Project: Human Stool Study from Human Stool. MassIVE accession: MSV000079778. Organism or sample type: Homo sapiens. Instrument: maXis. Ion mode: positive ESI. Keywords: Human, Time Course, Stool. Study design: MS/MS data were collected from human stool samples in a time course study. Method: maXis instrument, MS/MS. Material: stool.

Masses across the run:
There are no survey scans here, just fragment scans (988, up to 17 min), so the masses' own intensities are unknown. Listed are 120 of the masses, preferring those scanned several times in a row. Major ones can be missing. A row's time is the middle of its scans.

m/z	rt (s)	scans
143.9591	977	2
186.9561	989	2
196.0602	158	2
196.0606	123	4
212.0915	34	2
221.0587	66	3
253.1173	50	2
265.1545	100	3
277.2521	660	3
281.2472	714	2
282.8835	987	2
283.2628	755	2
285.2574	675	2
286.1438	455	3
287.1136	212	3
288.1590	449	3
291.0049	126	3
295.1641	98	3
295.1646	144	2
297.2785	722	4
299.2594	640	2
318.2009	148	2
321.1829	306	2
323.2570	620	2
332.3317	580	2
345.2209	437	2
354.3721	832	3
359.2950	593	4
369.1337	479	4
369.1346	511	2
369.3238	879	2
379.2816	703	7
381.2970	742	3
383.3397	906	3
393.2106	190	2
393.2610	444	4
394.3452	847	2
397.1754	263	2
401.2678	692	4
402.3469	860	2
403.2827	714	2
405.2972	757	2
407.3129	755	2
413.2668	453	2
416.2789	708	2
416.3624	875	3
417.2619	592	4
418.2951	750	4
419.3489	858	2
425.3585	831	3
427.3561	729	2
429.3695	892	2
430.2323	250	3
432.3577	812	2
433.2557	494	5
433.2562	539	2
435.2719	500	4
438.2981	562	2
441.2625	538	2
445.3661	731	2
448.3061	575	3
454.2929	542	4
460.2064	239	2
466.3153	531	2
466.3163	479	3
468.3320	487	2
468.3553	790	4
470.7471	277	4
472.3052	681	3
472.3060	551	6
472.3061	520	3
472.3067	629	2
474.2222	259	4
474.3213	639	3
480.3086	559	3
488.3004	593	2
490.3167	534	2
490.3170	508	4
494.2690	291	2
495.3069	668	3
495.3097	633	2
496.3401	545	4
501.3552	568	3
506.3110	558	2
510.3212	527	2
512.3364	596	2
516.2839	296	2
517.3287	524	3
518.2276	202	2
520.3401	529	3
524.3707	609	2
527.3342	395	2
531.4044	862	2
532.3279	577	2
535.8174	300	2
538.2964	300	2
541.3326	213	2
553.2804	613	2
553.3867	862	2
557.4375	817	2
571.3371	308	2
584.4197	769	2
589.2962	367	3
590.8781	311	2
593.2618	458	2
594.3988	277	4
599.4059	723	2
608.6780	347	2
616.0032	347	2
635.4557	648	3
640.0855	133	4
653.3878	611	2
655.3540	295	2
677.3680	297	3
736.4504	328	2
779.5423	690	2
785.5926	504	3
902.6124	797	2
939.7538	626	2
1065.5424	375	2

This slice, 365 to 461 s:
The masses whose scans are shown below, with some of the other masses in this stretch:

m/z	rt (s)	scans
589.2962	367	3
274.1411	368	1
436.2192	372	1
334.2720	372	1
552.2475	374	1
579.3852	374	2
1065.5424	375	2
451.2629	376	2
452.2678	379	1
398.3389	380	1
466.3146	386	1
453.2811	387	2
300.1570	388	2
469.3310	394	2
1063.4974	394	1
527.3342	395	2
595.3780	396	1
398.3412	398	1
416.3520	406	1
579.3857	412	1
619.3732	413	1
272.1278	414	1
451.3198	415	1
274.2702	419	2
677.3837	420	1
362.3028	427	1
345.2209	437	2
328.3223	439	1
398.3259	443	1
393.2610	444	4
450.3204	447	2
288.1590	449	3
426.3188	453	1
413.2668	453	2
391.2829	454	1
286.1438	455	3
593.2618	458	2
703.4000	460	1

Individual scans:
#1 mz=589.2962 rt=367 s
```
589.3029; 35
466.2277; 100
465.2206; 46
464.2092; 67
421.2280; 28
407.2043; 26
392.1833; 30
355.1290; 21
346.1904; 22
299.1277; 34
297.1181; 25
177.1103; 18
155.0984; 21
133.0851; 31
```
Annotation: Ion formula probably C33H41N4O6+. A better scan would help confirm this.
Fragment ions:
- 297.1181 = C12H17N4O5+
- 346.1904 = C22H24N3O+
- 355.1290 = C19H19N2O5+
- 421.2280 = C29H29N2O+ (C4H12N2O5 lost)
- 465.2206 = C30H29N2O3+
Chance of each structure for C33H40N4O6 [M+H]+:
- CCC1=C(C)C(C=c2[nH]c(=Cc3[nH]c(CC4NC(=O)C(C)=C4CC)c(C)c3CCC(=O)O)c(CCC(=O)O)c2C)=NC1=O 0.28
- something else 0.72

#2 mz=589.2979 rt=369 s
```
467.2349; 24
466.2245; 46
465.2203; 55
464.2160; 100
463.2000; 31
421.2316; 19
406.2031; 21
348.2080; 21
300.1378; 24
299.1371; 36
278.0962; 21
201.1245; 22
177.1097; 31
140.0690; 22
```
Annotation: Ion formula probably C33H41N4O6+. A better scan would help confirm this.
Fragment ions:
- 201.1245 = C9H17N2O3+
- 278.0962 = C21H12N+
- 300.1378 = C21H18NO+
- 348.2080 = C22H26N3O+
- 406.2031 = C25H28NO4+ (C8H13N3O2 lost)
- 421.2316 = C22H33N2O6+ (C11H8N2 lost)
- 464.2160 = C26H30N3O5+ (C7H11NO lost)
- 465.2203 = C30H29N2O3+
- 466.2245 = C27H32NO6+ (C6H9N3 lost)
- 467.2349 = C30H31N2O3+ (C3H10N2O3 lost)
Chance of each structure for C33H40N4O6 [M+H]+:
- CCC1=C(C)C(C=c2[nH]c(=Cc3[nH]c(CC4NC(=O)C(C)=C4CC)c(C)c3CCC(=O)O)c(CCC(=O)O)c2C)=NC1=O 0.29
- something else 0.71

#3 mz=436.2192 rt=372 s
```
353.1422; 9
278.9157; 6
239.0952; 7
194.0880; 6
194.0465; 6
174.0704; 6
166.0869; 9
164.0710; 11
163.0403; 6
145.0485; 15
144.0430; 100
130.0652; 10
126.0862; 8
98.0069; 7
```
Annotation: Likely formula C25H29N3O4 ([M+H]+, ion C25H30N3O4+). A better scan would help confirm this.
Fragment ions:
- 130.0652 = C9H8N+
- 163.0403 = C9H7O3+
- 164.0710 = C9H10NO2+
- 166.0869 = C9H12NO2+

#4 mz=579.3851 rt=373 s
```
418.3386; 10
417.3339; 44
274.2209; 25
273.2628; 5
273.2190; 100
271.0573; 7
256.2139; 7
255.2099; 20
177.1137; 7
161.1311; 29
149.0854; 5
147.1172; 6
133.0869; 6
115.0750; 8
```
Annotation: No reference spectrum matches. Formula: undetermined. Losses from the precursor: C6H10O5 to 417.3339. By mass alone: 147.1172 C11H15+.

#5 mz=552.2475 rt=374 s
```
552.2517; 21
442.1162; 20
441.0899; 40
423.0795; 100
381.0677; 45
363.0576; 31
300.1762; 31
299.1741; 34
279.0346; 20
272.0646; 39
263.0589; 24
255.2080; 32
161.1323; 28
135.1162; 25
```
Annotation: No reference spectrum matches. Formula: undetermined. By mass alone: 161.1323 C12H17+.

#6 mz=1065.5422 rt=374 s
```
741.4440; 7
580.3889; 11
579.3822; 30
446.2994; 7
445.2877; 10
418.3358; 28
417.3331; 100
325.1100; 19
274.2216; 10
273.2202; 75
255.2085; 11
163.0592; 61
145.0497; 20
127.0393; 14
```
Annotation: Ion formula C51H85O23+; adduct and structure open. Class: Steroids and steroid derivatives.
Fragment ions:
- 127.0393 = C6H7O3+
- 145.0497 = C6H9O4+
- 163.0592 = C6H11O5+
- 273.2202 = C19H29O+
- 417.3331 = C27H45O3+
- 445.2877 = C34H37+
- 741.4440 = C39H65O13+

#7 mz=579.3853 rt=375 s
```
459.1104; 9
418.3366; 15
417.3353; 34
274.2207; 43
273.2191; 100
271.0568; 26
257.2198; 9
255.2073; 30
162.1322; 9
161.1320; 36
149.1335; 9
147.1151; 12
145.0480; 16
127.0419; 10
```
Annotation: [M+H]+ of C33H54O8; a weak lead is Timosaponin a1, CC1CCC2(OC1)OC1CC3C4CCC5CC(OC6OC(CO)C(O)C(O)C6O)CCC5(C)C4CCC3(C)C1C2C or something close to it. A better scan would help confirm this.
Fragment ions:
- 149.1335 = C11H17+
- 161.1320 = C12H17+
- 273.2191 = C19H29O+
- 417.3353 = C27H45O3+ (C6H10O5 lost)
Chance of each structure:
- Timosaponin a1, CC1CCC2(OC1)OC1CC3C4CCC5CC(OC6OC(CO)C(O)C(O)C6O)CCC5(C)C4CCC3(C)C1C2C as [M+H]+ 0.18
- Asparagoside B, CC(CCC1(O)OC2CC3C4CCC5CC(O)CCC5(C)C4CCC3(C)C2C1C)COC1OC(CO)C(O)C(O)C1O as [M+H-H2O]+ 0.06
- something else 0.76

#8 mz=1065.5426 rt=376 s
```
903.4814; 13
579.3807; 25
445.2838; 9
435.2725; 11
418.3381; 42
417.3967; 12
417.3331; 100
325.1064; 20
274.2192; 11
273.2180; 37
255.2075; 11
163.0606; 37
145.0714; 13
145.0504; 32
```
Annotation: [M+H-H2O]+ of C51H86O24; probably Tomatoside A, CC(CCC1(O)OC2CC3C4CCC5CC(OC6OC(CO)C(OC7OC(CO)C(O)C(O)C7OC7OC(CO)C(O)C(O)C7O)C(O)C6O)CCC5(C)C4CCC3(C)C2C1C)COC1OC(CO)C(O)C(O)C1O or a near isomer. Class: Steroids and steroid derivatives.
Fragment ions:
- 145.0504 = C6H9O4+
- 163.0606 = C6H11O5+
- 325.1064 = C19H17O5+
- 417.3331 = C27H45O3+
- 417.3967 = C25H53O4+
- 435.2725 = C25H39O6+
- 903.4814 = C41H75O21+ (C10H10O2 lost)

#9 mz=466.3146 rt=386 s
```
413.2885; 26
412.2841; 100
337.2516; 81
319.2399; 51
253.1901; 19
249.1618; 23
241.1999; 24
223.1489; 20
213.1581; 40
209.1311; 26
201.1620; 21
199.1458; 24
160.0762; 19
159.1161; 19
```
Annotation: Ion formula C26H44NO6+; adduct and structure open.

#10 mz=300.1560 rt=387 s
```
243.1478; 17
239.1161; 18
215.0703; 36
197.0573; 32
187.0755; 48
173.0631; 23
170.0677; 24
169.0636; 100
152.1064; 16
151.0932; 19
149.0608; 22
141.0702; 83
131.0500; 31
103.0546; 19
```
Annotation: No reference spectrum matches. Candidate ion formulas, none certain: C13H22N3O5+ 0.13. By mass alone: 103.0546 C8H7+.

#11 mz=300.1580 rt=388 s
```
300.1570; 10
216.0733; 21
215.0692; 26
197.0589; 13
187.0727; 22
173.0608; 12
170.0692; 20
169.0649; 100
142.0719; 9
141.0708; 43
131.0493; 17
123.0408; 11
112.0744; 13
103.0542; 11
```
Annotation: [M+H]+ of C18H21NO3; best candidate, uncertain: O=C(C=CC=CC=Cc1ccc(O)c(O)c1)N1CCCCC1.
Fragment ions:
- 103.0542 = C8H7+ (C10H15NO3 lost)
- 112.0744 = C6H10NO+ (C12H12O2 lost)
- 131.0493 = C9H7O+ (C9H15NO2 lost)
- 141.0708 = C11H9+ (C7H13NO3 lost)
- 169.0649 = C12H9O+ (C6H13NO2 lost)
- 173.0608 = C11H9O2+ (C7H13NO lost)
- 197.0589 = C13H9O2+ (C5H13NO lost)
- 215.0692 = C13H11O3+ (C5H11N lost)
- 300.1570 = precursor
Chance of each structure for C18H21NO3 [M+H]+:
- O=C(C=CC=CC=Cc1ccc(O)c(O)c1)N1CCCCC1 0.64
- something else 0.36

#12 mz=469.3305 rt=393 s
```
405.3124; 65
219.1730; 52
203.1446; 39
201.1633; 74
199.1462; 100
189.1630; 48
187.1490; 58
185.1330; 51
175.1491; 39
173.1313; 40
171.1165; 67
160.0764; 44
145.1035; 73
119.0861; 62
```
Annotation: Ion formula C30H45O4+; adduct and structure open. Class: Prenol lipids.
Fragment ions:
- 119.0861 = C9H11+
- 171.1165 = C13H15+
- 173.1313 = C13H17+
- 175.1491 = C13H19+
- 185.1330 = C14H17+
- 187.1490 = C14H19+
- 189.1630 = C14H21+
- 201.1633 = C15H21+
- 203.1446 = C14H19O+
- 219.1730 = C15H23O+
- 405.3124 = C29H41O+ (CH2O2 + H2O lost)
Chance of each structure for C30H46O5 [M+H-H2O]+:
- Quillaic acid, CC1(C)CCC2(C(=O)O)C(O)CC3(C)C(=CCC4C5(C)CCC(O)C(C)(C=O)C5CCC43C)C2C1 0.11
- something else 0.89

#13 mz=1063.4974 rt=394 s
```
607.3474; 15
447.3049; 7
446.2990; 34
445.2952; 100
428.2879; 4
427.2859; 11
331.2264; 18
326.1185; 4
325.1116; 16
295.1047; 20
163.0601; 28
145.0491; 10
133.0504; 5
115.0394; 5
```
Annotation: Level 3: C50H78O24 | [M+H]+ | OC1CC2(C)C3=CC(=O)C4(C)C(CC5OC6(CCC(C)CO6)C(C)C54)C3CCC2CC1OC1OC(CO)C(OC2OC(CO)C(O)C(OC3OCC(O)C(O)C3O)C2OC2OC(CO)C(O)C(O)C2O)C(O)C1O or isomer. (Lipids and lipid-like molecules > Steroids and steroid derivatives).
Fragment ions:
- 115.0394 = C5H7O3+
- 133.0504 = C5H9O4+
- 145.0491 = C6H9O4+
- 163.0601 = C6H11O5+
- 295.1047 = C11H19O9+
- 325.1116 = C12H21O10+
- 331.2264 = C21H31O3+
- 427.2859 = C27H39O4+
- 445.2952 = C27H41O5+
- 607.3474 = C33H51O10+

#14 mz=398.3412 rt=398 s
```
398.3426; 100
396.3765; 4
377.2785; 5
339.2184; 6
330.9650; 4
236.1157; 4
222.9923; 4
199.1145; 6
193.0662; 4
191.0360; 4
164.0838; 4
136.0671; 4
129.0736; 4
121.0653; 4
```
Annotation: Ion formula C27H44NO+; adduct and structure open. A better scan would help confirm this.

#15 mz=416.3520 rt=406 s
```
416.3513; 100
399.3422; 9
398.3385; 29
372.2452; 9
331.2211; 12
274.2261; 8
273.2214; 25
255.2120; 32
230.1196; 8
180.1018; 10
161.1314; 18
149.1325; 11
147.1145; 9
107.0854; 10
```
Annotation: [M+H]+ of C27H45NO2; best candidate, uncertain: Tomatidine, CC1CCC2(NC1)OC1CC3C4CCC5CC(O)CCC5(C)C4CCC3(C)C1C2C.

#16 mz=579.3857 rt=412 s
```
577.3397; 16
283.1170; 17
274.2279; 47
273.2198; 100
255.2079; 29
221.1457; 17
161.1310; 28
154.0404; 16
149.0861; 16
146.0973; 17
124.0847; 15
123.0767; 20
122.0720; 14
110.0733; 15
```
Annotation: Ion formula C33H55O8+; adduct and structure open. A better scan would help confirm this.

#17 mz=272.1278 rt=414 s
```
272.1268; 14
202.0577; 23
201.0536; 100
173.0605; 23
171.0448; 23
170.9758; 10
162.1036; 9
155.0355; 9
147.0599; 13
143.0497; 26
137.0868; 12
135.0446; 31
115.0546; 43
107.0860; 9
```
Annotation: Ion formula C16H18NO3+; adduct and structure open. Class: Benzodioxoles.
Fragment ions:
- 107.0860 = C8H11+ (C8H7NO3 lost)
- 115.0546 = C9H7+ (C7H11NO3 lost)
- 135.0446 = C8H7O2+ (C8H11NO lost)
- 143.0497 = C10H7O+ (C6H11NO2 lost)
- 171.0448 = C11H7O2+ (C5H11NO lost)
- 173.0605 = C11H9O2+ (C5H9NO lost)
- 201.0536 = C12H9O3+ (C4H9N lost)
- 272.1268 = precursor

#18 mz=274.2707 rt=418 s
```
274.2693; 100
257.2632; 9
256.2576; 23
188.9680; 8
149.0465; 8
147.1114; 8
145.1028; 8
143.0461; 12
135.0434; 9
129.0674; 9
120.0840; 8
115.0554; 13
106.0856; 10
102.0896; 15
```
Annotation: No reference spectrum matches. Formula: undetermined.

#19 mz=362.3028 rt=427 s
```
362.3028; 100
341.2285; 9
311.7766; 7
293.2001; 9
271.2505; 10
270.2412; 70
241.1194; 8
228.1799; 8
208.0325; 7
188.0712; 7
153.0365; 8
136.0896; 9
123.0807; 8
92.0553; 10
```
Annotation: Ion formula probably C23H40NO2+. A better scan would help confirm this.

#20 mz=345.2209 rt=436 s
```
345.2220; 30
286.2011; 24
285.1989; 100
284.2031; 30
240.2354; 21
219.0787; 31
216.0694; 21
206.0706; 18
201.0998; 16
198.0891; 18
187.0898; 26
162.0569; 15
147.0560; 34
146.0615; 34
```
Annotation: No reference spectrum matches. Formula: undetermined. Losses from the precursor: C2H4O2 to 285.1989.

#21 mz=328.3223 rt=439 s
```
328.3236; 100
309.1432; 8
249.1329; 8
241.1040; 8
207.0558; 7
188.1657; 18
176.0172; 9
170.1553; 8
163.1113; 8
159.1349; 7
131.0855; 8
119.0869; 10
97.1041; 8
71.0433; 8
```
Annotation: Ion formula probably C20H42NO2+.

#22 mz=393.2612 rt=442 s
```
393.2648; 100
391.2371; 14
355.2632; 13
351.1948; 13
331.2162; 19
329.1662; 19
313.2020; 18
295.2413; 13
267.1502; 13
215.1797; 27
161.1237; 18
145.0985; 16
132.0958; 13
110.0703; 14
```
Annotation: Ion formula probably C23H37O5+. A better scan would help confirm this. Some main peaks are unassigned, so the spectrum may be mixed.

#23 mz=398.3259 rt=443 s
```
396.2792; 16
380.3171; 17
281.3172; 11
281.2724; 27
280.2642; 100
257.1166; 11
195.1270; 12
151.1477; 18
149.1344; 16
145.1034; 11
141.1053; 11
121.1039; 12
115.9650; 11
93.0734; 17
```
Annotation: Ion formula C23H44NO4+; adduct and structure open. Some main peaks are unassigned, so the spectrum may be mixed.

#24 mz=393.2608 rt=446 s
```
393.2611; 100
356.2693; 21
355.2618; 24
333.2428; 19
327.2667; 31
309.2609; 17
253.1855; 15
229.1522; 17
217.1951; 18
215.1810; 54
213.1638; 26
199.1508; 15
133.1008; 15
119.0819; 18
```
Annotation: Ion formula probably C23H37O5+. A better scan would help confirm this. Some main peaks are unassigned, so the spectrum may be mixed.

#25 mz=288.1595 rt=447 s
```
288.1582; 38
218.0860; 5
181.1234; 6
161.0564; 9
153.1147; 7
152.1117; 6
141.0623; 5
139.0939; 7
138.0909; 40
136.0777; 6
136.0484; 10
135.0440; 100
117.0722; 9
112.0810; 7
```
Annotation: Likely formula C17H21NO3 ([M+H]+, ion C17H22NO3+). A better scan would help confirm this.
Fragment ions:
- 135.0440 = C8H7O2+ (C9H15NO lost)
- 138.0909 = C8H12NO+ (C9H10O2 lost)
- 181.1234 = C11H17O2+ (C6H5NO lost)
- 288.1582 = precursor

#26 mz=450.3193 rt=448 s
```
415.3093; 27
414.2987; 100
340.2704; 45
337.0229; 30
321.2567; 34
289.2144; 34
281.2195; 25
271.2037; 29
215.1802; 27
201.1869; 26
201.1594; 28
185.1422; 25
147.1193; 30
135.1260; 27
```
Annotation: [M+H]+ of C26H43NO5; a weak lead is glycodeoxycholic acid, CC(CCC(=O)NCC(=O)O)C1CCC2C3CCC4CC(O)CCC4(C)C3CC(O)C12C or something close to it. Some main peaks are unassigned, so the spectrum may be mixed.

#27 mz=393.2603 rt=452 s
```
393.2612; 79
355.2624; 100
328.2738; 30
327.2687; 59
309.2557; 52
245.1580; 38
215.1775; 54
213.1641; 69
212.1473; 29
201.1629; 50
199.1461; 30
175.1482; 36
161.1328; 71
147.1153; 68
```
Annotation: Ion formula probably C21H38NaO5+.
Fragment ions:
- 161.1328 = C12H17+
- 175.1482 = C13H19+
- 213.1641 = C16H21+
- 393.2612 = precursor

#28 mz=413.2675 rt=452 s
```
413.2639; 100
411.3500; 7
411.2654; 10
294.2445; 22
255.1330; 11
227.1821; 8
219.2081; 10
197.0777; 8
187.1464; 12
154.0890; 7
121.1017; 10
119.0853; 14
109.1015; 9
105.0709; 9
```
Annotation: Ion formula probably C24H38NaO4+. A better scan would help confirm this.

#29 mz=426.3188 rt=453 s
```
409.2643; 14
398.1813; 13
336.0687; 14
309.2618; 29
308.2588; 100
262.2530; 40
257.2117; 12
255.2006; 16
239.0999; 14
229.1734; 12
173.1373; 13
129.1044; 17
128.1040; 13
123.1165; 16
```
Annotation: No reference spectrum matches. Formula: undetermined. By mass alone: 123.1165 C9H15+.

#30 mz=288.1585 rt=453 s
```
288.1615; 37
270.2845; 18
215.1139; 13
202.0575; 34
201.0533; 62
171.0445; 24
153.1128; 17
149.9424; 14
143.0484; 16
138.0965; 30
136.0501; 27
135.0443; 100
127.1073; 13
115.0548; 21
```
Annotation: Ion formula C17H22NO3+; adduct and structure open. Some main peaks are unassigned, so the spectrum may be mixed.

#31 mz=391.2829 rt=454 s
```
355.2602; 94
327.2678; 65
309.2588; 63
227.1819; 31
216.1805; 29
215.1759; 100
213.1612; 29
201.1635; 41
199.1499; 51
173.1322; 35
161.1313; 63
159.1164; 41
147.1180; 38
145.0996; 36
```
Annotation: Ion formula C24H39O4+; adduct and structure open.

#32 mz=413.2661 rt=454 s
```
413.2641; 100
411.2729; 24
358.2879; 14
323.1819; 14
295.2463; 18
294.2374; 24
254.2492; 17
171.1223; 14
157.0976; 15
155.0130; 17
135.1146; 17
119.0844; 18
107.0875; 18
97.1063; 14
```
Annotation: Ion formula probably C24H38NaO4+. Some main peaks are unassigned, so the spectrum may be mixed.

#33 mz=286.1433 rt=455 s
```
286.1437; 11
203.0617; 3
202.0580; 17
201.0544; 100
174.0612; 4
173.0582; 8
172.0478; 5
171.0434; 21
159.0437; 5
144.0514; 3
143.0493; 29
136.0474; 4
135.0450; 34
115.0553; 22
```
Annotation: Formula C17H19NO3, ion [M+H]+. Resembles Piperine (C1CCCCN1C(=O)C=CC=Cc1ccc2c(c1)OCO2) but not peak for peak; possibly an isomer. (Alkaloids and derivatives).
Fragment ions:
- 115.0553 = C9H7+ (C8H13NO3 lost)
- 135.0450 = C8H7O2+ (C9H13NO lost)
- 143.0493 = C10H7O+ (C7H13NO2 lost)
- 159.0437 = C10H7O2+ (C7H13NO lost)
- 171.0434 = C11H7O2+ (C6H13NO lost)
- 201.0544 = C12H9O3+ (C5H11N lost)
- 286.1437 = precursor

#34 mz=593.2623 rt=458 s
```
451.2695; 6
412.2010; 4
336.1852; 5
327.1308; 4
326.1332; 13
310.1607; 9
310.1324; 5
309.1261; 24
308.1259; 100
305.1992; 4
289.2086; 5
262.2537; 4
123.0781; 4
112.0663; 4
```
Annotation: Comes out with scan 33, and together they fit one molecule, C17H19NO3, as [M+H]+ there and [2M+Na]+ here. That would make the ion C34H38N2NaO6+.
Fragment ions:
- 123.0781 = C6H12NaO+
- 327.1308 = C16H20N2NaO4+

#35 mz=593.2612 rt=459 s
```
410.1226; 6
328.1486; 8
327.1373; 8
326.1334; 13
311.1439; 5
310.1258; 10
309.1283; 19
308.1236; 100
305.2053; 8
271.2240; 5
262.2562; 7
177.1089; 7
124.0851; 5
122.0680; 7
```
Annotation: Elutes with scan 33, and together they fit one molecule, C17H19NO3, as [M+H]+ there and [2M+Na]+ here. So this ion is probably C34H38N2NaO6+.
Fragment ions:
- 305.2053 = C14H29N2O5+
- 311.1439 = C23H19O+

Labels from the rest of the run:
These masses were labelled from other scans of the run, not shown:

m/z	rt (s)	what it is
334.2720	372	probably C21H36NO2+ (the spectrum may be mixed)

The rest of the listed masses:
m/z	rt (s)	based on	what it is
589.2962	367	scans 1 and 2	tentatively C33H41N4O6+
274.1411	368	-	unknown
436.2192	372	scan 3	probably C25H29N3O4 [M+H]+
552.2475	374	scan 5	unknown
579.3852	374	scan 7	tentatively Timosaponin a1 or an isomer, C33H54O8 [M+H]+
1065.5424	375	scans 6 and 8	likely Tomatoside A or an isomer, C51H86O24 [M+H-H2O]+
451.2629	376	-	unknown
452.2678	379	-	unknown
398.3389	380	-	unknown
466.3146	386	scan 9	probably C26H44NO6+
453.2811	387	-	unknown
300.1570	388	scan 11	tentatively O=C(C=CC=CC=Cc1ccc(O)c(O)c1)N1CCCCC1, C18H21NO3 [M+H]+
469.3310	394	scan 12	C30H45O4+
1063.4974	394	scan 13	tentatively CC1CCC2(OC1)OC1CC3C4CCC5CC(OC6OC(CO)C(OC7OC(CO)C(O)C(OC8OCC(O)C(O)C8O)C7OC7OC(CO)C(O)C(O)C7O)C(O)C6O)C(O)CC5(C)C4=CC(=O)C3(C)C1C2C or an isomer, C50H78O24 [M+H]+
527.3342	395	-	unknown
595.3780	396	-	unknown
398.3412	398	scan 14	probably C27H44NO+
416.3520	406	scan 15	tentatively Tomatidine, C27H45NO2 [M+H]+
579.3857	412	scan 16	probably C33H55O8+
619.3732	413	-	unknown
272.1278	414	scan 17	C16H18NO3+
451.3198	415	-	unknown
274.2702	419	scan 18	unknown
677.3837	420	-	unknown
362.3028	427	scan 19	tentatively C23H40NO2+
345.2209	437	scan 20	unknown
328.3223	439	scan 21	tentatively C20H42NO2+
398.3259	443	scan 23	probably C23H44NO4+ (the spectrum may be mixed)
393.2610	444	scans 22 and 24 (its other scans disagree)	tentatively C23H37O5+ (the spectrum may be mixed)
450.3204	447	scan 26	tentatively glycodeoxycholic acid or an isomer, C26H43NO5 [M+H]+ (the spectrum may be mixed)
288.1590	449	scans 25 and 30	probably C17H21NO3 [M+H]+
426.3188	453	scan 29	unknown
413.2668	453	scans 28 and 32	tentatively C24H38NaO4+
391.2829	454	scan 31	probably C24H39O4+
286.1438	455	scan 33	tentatively Piperine or an isomer, C17H19NO3 [M+H]+
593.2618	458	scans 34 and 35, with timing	probably [2M+Na]+ of the molecule that gives 286.1438 (tentatively Piperine or an isomer)
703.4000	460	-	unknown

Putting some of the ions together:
- At 455 s, 2 masses probably come from one molecule, tentatively Piperine or an isomer (C17H19NO3): 286.1438 [M+H]+ and 593.2618 [2M+Na]+.